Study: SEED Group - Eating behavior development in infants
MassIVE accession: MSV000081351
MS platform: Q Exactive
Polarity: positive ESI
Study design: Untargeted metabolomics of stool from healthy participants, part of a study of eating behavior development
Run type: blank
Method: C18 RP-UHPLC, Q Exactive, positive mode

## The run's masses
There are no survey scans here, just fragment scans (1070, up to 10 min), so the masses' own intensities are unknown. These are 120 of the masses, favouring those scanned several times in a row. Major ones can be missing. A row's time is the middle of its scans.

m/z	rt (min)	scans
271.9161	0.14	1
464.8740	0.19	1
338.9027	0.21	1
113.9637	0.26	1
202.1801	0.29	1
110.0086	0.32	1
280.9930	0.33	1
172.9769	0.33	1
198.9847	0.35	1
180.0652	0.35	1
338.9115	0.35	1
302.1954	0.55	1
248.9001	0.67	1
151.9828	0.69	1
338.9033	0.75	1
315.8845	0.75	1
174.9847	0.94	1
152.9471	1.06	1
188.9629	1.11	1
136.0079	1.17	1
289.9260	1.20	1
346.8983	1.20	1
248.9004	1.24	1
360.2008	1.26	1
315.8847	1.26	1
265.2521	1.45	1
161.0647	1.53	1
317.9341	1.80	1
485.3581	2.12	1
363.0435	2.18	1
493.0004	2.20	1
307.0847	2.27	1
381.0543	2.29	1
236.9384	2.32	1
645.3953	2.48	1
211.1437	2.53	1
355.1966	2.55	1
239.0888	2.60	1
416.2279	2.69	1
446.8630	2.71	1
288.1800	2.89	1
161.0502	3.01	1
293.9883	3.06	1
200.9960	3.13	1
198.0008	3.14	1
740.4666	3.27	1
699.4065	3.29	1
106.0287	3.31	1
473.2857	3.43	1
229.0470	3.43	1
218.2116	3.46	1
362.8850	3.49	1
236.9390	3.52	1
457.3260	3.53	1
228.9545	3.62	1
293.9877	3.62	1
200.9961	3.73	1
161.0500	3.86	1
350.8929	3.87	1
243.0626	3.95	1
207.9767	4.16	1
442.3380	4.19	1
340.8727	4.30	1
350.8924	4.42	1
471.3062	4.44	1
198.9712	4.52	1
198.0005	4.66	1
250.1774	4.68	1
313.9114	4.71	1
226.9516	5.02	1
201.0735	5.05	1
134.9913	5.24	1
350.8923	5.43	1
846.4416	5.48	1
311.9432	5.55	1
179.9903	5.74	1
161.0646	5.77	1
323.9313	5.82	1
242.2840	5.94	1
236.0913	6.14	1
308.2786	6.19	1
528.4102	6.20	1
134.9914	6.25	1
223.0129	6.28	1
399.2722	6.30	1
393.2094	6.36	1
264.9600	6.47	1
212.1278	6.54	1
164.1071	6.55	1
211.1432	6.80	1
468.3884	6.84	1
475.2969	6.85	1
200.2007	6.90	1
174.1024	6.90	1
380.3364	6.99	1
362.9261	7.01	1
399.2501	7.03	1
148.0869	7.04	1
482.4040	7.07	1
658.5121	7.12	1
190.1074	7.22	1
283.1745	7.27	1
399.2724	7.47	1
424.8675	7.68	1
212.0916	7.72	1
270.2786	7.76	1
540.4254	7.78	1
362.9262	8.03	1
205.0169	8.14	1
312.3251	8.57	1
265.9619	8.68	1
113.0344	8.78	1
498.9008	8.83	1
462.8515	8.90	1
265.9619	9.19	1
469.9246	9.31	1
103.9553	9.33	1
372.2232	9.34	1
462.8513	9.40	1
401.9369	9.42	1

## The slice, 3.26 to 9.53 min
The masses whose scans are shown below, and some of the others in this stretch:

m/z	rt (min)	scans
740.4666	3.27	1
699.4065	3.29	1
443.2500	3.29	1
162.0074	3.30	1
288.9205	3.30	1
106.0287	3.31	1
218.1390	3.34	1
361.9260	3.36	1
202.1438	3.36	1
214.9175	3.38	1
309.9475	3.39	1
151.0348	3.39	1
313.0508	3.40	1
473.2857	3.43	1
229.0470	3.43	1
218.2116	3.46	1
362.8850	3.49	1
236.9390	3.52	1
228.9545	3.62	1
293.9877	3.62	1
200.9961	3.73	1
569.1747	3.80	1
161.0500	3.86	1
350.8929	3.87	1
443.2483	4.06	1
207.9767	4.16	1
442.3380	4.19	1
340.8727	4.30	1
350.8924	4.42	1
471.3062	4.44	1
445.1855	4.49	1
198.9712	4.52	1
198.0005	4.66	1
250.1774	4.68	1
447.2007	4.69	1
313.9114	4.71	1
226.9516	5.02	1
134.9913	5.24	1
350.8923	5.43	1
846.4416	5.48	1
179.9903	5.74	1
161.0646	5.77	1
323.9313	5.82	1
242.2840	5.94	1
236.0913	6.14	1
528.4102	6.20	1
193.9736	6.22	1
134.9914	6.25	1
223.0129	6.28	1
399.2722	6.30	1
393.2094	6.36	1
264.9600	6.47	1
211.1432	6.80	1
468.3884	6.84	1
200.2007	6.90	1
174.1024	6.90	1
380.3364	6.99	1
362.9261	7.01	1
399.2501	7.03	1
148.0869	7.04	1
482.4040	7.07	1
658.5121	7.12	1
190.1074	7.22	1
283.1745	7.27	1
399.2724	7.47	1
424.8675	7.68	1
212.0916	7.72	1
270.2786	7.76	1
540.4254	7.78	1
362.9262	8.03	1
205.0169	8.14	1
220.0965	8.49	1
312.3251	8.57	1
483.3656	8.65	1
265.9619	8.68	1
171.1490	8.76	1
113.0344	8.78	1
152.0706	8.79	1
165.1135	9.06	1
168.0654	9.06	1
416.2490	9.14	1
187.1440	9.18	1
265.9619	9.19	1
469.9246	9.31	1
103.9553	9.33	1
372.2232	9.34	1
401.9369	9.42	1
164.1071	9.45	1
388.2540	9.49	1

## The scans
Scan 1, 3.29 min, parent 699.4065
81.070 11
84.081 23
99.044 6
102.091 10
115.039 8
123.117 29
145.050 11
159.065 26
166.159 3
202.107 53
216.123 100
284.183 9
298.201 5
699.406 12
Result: Low-mass fragments fit 123.117 C9H15+, 115.039 C5H7O3+, 102.091 C5H12NO+, 99.044 C5H7O2+, 84.081 C5H10N+, 81.070 C6H9+. Formula: undetermined. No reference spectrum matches.

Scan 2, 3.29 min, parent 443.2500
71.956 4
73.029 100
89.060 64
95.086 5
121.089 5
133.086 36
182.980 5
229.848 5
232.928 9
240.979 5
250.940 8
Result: Ion C19H39O11+, likely [M+H]+ of C19H38O11; structure open. (p = 0.75).
Annotated peaks:
133.086: C6H13O3+
95.086: C7H11+
89.060: C4H9O2+
73.029: C3H5O2+
Possible structures for C19H38O11 [M+H]+ (probability):
O=COCCOCCOCCOCCOCCOCCOCCOCCOCCO (in silico), p=0.17
O=C(O)CCOCCOCCOCCOCCOCCOCCOCCOCCO, p=0.05
other, p=0.78

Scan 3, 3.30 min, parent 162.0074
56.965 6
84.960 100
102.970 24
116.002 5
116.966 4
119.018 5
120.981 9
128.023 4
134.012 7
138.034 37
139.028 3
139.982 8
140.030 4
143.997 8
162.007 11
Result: Likely calcium adduct ion: CaC4H7N2ONa+. (p = 0.67)

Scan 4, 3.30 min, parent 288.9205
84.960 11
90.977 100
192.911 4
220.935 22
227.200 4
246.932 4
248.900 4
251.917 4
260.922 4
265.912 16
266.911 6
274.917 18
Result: Likely inorganic or metal-containing ion. (p = 0.80)

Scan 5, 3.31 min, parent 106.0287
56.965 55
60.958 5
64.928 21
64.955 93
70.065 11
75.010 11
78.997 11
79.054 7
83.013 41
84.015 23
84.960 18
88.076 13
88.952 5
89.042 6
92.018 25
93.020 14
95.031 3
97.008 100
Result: Formula: undetermined. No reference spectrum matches.

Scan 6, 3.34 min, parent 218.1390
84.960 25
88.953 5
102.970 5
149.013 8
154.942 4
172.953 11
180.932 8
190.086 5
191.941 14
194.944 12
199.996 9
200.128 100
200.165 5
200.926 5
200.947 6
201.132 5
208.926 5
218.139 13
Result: Tentative composition C10H20NO4+. (p = 0.86).
Annotated peaks:
218.139: C10H20NO4+ (precursor)
200.128: C10H18NO3+ loss of H2O

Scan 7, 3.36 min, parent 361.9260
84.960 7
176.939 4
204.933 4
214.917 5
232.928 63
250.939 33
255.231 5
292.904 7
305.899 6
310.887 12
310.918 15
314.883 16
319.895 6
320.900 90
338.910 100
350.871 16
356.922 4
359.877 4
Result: Likely inorganic or metal-containing ion. (p = 0.80)

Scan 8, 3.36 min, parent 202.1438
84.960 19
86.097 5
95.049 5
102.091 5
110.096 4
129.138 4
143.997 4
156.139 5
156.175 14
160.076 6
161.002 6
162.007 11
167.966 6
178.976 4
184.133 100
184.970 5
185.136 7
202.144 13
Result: Tentative composition C10H20NO3+. (p = 0.88).
Annotated peaks:
202.144: C10H20NO3+ (precursor)
184.133: C10H18NO2+ loss of H2O
156.139: C9H18NO+ loss of CH2O2
110.096: C7H12N+ loss of C3H8O3
102.091: C5H12NO+
95.049: C6H7O+
86.097: C5H12N+

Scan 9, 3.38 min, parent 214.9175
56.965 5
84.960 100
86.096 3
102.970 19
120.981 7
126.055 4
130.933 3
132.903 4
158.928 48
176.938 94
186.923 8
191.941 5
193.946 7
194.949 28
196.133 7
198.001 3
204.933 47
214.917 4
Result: Likely inorganic or metal-containing ion. (p = 0.80)

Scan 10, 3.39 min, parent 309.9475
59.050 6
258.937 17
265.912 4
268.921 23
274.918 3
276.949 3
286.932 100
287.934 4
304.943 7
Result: Likely inorganic or metal-containing ion. (p = 0.80)

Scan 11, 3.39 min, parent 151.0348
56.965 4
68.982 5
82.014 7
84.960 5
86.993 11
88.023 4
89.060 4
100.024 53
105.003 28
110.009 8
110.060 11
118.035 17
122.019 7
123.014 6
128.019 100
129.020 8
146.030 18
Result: Likely magnesium adduct ion: MgC5H7N2O2+. This scan alone may not settle the call. (p = 0.75)

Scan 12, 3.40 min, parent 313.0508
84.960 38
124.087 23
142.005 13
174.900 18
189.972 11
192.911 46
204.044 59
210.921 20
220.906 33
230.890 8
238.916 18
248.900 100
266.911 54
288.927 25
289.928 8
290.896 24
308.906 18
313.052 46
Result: Likely inorganic or metal-containing ion. (p = 0.80)

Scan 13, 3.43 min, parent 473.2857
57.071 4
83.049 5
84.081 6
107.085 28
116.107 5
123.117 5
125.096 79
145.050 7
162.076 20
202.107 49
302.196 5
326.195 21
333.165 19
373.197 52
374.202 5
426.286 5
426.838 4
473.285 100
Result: Low-mass fragments fit 125.096 C8H13O+, 123.117 C9H15+, 116.107 C6H14NO+, 107.085 C8H11+, 84.081 C5H10N+, 83.049 C5H7O+. Ranked ion formulas (unconfirmed): C23H41N2O8+, score 0.39. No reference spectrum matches.

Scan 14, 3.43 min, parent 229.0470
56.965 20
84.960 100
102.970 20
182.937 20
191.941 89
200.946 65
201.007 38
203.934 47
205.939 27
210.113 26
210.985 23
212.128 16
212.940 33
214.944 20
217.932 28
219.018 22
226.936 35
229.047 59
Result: Tentative composition C11H10NaO4+. Another ion of the same compound would help confirm this. Much of the strong signal is not assigned to this ion.

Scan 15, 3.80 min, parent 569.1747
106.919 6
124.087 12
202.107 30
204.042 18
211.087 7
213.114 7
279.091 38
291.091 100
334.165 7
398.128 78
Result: Ion C25H29N8O4S2+, likely [M+H]+ of C25H28N8O4S2; structure open. (p = 0.93).
Annotated peaks:
398.128: C19H20N5O3S+
202.107: C9H16NO4+
124.087: C6H10N3+
Possible structures for C25H28N8O4S2 [M+H]+ (probability):
Cc1cc(C)nc(NS(=O)(=O)c2ccc(NCNc3ccc(S(=O)(=O)Nc4nc(C)cc(C)n4)cc3)cc2)n1 (in silico), p=0.19
Cc1cc(NS(=O)(=O)c2ccc(NCNc3ccc(S(=O)(=O)Nc4cc(C)nc(C)n4)cc3)cc2)nc(C)n1 (in silico), p=0.03
other, p=0.78

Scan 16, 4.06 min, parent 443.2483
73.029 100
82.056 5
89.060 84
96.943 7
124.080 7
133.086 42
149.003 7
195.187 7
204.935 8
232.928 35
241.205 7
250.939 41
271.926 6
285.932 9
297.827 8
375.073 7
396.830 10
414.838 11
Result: Ion formula C19H39O11+; adduct and structure open. Another ion of the same compound would help confirm this. (p = 0.92).
Annotated peaks:
133.086: C6H13O3+
89.060: C4H9O2+
73.029: C3H5O2+

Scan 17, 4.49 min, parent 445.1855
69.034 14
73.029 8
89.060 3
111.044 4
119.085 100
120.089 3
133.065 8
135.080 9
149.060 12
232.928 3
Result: Ion formula C24H29O8+; adduct and structure open. (p = 0.99).
Annotated peaks:
149.060: C9H9O2+
135.080: C9H11O+
133.065: C9H9O+
119.085: C9H11+
111.044: C6H7O2+
73.029: C3H5O2+
69.034: C4H5O+

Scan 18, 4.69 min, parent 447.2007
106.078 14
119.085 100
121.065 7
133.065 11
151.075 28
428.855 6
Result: Ion C24H31O8+, likely [M+H]+ of C24H30O8; structure open. (p = 0.74).
Annotated peaks:
151.075: C9H11O2+
133.065: C9H9O+
121.065: C8H9O+
119.085: C9H11+
106.078: C8H10+•
Possible structures for C24H30O8 [M+H]+ (probability):
COc1ccc(C2OC3COC(c4ccc(C)c(C)c4)OC3C(C(O)CO)O2)cc1OC, p=0.13
COc1ccc(C2OCC3OC(c4ccc(C)c(C)c4)OC(C(O)CO)C3O2)cc1OC, p=0.09
other, p=0.78

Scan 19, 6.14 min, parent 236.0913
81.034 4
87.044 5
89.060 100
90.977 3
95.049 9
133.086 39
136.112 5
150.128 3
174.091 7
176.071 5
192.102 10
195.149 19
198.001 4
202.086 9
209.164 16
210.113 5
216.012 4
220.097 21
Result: Formula only (level 4): C12H13NO4, [M+H]+.
Annotated peaks:
192.102: C11H14NO2+ loss of CO2
176.071: C10H10NO2+ loss of C2H4O2
174.091: C11H12NO+ loss of CH2O3
136.112: C9H14N+ loss of C3O4
95.049: C6H7O+
89.060: C4H9O2+
87.044: C4H7O2+
81.034: C5H5O+

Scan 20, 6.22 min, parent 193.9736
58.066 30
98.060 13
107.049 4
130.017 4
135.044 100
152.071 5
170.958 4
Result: Formula: undetermined. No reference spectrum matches.

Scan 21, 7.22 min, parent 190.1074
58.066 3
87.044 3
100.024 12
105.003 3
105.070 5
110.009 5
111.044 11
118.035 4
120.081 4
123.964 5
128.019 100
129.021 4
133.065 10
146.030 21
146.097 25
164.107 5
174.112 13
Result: Low-mass fragments fit 174.112 C8H16NO3+. Formula: undetermined. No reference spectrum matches.

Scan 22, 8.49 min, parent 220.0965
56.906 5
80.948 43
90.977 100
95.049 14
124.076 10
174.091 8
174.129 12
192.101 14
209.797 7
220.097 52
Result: Ion formula C12H14NO3+; adduct and structure open. Another ion of the same compound would help confirm this. Much of the strong signal is not assigned to this ion.

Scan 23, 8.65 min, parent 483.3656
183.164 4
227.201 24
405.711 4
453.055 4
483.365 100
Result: Ion C26H52NaO6+, likely [M+Na]+ of C26H52O6; structure open. Another ion of the same compound would help confirm this. (p = 0.92).
Annotated peaks:
483.365: C26H52NaO6+ (precursor)
227.201: C14H27O2+

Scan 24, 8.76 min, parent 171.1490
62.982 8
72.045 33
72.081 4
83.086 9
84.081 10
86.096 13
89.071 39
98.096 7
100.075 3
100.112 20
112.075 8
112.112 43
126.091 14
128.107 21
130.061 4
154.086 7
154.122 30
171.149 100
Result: Ion C9H19N2O+, likely [M+H]+ of C9H18N2O; structure open. (p = 0.81).
Annotated peaks:
171.149: C9H19N2O+ (precursor)
154.122: C9H16NO+ loss of NH3
128.107: C7H14NO+ loss of C2H5N
126.091: C7H12NO+ loss of C2H7N
112.112: C7H14N+ loss of C2H5NO
112.075: C6H10NO+ loss of C3H9N
100.112: C6H14N+ loss of C3H5NO
100.075: C5H10NO+ loss of C4H9N
98.096: C6H12N+ loss of C3H7NO
89.071: C3H9N2O+ loss of C6H10
86.096: C5H12N+ loss of C4H7NO
84.081: C5H10N+ loss of C4H9NO
83.086: C6H11+ loss of C3H8N2O
72.081: C4H10N+ loss of C5H9NO
72.045: C3H6NO+ loss of C6H13N

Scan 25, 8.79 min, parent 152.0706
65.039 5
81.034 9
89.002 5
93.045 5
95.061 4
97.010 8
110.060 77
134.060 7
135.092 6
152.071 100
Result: Ion formula C8H10NO2+; adduct and structure open. (p = 1.00).
Annotated peaks:
152.071: C8H10NO2+ (precursor)
134.060: C8H8NO+ loss of H2O
110.060: C6H8NO+ loss of C2H2O
81.034: C5H5O+ loss of C3H5NO
65.039: C5H5+ loss of C3H5NO2

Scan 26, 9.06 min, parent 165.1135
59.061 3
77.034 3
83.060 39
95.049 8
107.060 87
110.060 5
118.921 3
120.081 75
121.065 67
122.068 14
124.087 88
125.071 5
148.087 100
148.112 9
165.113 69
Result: Ion formula C8H13N4+; adduct and structure open. (p = 1.00).
Annotated peaks:
165.113: C8H13N4+ (precursor)
148.087: C8H10N3+ loss of NH3
124.087: C6H10N3+ loss of C2H3N
107.060: C6H7N2+ loss of C2H6N2
83.060: C4H7N2+ loss of C4H6N2

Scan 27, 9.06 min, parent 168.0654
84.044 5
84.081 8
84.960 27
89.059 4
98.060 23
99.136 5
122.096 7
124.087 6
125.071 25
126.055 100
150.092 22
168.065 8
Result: Ion formula C8H10NO3+; adduct and structure open. (p = 0.98).
Annotated peaks:
168.065: C8H10NO3+ (precursor)
126.055: C6H8NO2+ loss of C2H2O
98.060: C5H8NO+ loss of C3H2O2
84.081: C5H10N+ loss of C3O3
84.044: C4H6NO+ loss of C4H4O2

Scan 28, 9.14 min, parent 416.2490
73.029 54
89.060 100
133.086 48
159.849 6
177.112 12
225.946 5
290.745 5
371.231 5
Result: Ion C17H38NO10+, likely [M+NH4]+ of C17H34O10; structure open. (p = 0.90).
Annotated peaks:
177.112: C8H17O4+
133.086: C6H13O3+
89.060: C4H9O2+
73.029: C3H5O2+
Possible structures for C17H34O10 [M+NH4]+ (probability):
O=COCCOCCOCCOCCOCCOCCOCCOCCO (in silico), p=0.21
other, p=0.79

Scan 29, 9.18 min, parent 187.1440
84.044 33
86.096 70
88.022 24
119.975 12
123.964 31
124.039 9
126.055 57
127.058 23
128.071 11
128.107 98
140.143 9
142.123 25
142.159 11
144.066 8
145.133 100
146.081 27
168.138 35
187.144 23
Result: Ion C9H19N2O2+, likely [M+H]+ of C9H18N2O2; structure open. (p = 0.94). Class: Carboxylic acids and derivatives.
Annotated peaks:
187.144: C9H19N2O2+ (precursor)
145.133: C7H17N2O+ loss of C2H2O
142.123: C8H16NO+ loss of CH3NO
128.107: C7H14NO+ loss of C2H5NO
128.071: C6H10NO2+ loss of C3H9N
86.096: C5H12N+
84.044: C4H6NO+
Possible structures for C9H18N2O2 [M+H]+ (probability):
N-(5-acetamidopentyl)acetamide, CC(=O)NCCCCCNC(C)=O, p=0.23
other, p=0.77

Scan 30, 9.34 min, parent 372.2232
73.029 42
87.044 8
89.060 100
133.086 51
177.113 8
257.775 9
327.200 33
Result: Ion C15H34NO9+, likely [M+NH4]+ of C15H30O9; structure open. (p = 0.99). Class: Carboxylic acids and derivatives.
Annotated peaks:
327.200: C14H31O8+ loss of CH3NO
177.113: C8H17O4+
133.086: C6H13O3+
89.060: C4H9O2+
87.044: C4H7O2+
73.029: C3H5O2+
Possible structures for C15H30O9 [M+NH4]+ (probability):
O=COCCOCCOCCOCCOCCOCCOCCO (in silico), p=0.22
O=C(O)CCOCCOCCOCCOCCOCCOCCO, p=0.05
other, p=0.73

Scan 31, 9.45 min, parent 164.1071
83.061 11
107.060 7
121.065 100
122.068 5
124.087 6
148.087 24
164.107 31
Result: Ion formula C10H14NO+; adduct and structure open. (p = 0.95).
Annotated peaks:
164.107: C10H14NO+ (precursor)
121.065: C8H9O+ loss of C2H5N

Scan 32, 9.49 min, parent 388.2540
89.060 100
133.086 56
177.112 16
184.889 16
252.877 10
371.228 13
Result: [M+NH4]+ of C16H34O9: Octaethylene glycol, OCCOCCOCCOCCOCCOCCOCCOCCO. (p = 0.91). Class: Organooxygen compounds.
Annotated peaks:
371.228: C16H35O9+ loss of NH3
177.112: C8H17O4+ (piece *CCOCCOCCOCCO)
133.086: C6H13O3+ (piece *CCOCCOCCO)
89.060: C4H9O2+ (piece *CCOCCO)
Possible structures for C16H34O9 [M+NH4]+ (probability):
Octaethylene glycol, OCCOCCOCCOCCOCCOCCOCCOCCO, p=0.91
other, p=0.09

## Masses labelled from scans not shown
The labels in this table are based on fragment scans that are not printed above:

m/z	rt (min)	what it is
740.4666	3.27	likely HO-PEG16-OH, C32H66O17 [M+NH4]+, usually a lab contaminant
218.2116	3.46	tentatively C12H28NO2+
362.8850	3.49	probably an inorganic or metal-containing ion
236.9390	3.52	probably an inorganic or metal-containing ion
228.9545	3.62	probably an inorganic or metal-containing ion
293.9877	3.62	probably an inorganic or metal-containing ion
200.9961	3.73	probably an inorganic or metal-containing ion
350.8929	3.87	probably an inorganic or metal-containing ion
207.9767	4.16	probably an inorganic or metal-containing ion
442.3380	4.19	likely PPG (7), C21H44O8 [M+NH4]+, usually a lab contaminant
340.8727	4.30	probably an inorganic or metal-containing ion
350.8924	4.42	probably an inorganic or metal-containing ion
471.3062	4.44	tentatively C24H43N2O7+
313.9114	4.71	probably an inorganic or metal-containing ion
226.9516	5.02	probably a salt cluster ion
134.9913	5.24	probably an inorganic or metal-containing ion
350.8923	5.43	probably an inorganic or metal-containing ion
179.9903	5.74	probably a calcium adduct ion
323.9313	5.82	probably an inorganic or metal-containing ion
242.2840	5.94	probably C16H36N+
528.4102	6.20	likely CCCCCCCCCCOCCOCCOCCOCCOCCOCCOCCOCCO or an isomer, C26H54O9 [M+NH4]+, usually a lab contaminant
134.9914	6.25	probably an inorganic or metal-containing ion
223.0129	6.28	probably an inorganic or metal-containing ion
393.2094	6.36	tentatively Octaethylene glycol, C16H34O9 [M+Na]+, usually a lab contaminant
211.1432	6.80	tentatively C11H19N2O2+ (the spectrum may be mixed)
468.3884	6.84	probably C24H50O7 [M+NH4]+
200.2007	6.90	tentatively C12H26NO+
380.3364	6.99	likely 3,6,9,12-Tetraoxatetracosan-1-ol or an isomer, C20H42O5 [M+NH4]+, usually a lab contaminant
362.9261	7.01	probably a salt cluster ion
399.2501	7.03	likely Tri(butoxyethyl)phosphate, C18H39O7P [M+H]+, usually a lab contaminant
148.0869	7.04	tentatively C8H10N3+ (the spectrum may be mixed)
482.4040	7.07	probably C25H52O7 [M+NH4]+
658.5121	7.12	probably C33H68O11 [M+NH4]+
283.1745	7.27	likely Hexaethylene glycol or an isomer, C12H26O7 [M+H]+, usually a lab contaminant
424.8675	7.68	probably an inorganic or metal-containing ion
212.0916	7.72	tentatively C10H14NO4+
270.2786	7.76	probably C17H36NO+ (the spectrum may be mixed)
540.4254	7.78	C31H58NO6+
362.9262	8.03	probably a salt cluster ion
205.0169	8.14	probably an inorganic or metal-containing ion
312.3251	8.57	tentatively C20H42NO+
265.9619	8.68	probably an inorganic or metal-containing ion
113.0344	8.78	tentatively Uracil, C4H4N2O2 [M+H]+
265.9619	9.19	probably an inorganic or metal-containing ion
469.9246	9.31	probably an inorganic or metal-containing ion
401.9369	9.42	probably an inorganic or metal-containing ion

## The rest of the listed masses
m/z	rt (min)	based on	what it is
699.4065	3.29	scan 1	not assigned
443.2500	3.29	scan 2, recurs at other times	probably C19H38O11 [M+H]+ (perhaps background, or a peak's tail)
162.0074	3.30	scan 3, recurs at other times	probably a calcium adduct ion (perhaps background, or a peak's tail)
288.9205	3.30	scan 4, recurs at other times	probably an inorganic or metal-containing ion (perhaps background, or a peak's tail)
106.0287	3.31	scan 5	not assigned
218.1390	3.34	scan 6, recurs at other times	tentatively C10H20NO4+ (perhaps background, or a peak's tail)
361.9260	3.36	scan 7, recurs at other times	probably an inorganic or metal-containing ion (perhaps background, or a peak's tail)
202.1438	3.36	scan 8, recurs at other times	tentatively C10H20NO3+ (perhaps background, or a peak's tail)
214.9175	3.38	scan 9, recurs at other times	probably an inorganic or metal-containing ion (perhaps background, or a peak's tail)
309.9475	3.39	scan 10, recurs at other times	probably an inorganic or metal-containing ion (perhaps background, or a peak's tail)
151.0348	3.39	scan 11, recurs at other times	probably a magnesium adduct ion (perhaps background, or a peak's tail)
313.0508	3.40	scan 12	probably an inorganic or metal-containing ion
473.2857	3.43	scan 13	not assigned
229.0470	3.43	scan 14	tentatively C11H10NaO4+ (the spectrum may be mixed)
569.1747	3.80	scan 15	probably C25H28N8O4S2 [M+H]+
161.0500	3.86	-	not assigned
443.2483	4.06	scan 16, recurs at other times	probably C19H39O11+ (perhaps background, or a peak's tail)
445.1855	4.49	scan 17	C24H29O8+
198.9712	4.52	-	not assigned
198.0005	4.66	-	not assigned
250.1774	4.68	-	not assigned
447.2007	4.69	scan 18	probably C24H30O8 [M+H]+
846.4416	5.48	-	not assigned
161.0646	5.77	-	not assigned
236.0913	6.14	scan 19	probably C12H13NO4 [M+H]+
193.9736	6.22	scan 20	not assigned
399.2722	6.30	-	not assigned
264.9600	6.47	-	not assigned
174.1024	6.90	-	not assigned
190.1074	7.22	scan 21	not assigned
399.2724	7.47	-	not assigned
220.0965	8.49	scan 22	probably C12H14NO3+ (the spectrum may be mixed)
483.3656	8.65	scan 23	probably C26H52O6 [M+Na]+
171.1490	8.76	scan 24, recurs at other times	probably C9H18N2O [M+H]+ (perhaps background, or a peak's tail)
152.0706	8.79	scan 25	C8H10NO2+
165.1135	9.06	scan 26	C8H13N4+
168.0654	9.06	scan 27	C8H10NO3+
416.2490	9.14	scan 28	probably C17H34O10 [M+NH4]+
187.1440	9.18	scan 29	probably C9H18N2O2 [M+H]+
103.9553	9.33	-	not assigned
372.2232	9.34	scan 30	probably C15H30O9 [M+NH4]+
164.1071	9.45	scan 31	C10H14NO+
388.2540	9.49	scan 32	Octaethylene glycol, C16H34O9 [M+NH4]+, usually a lab contaminant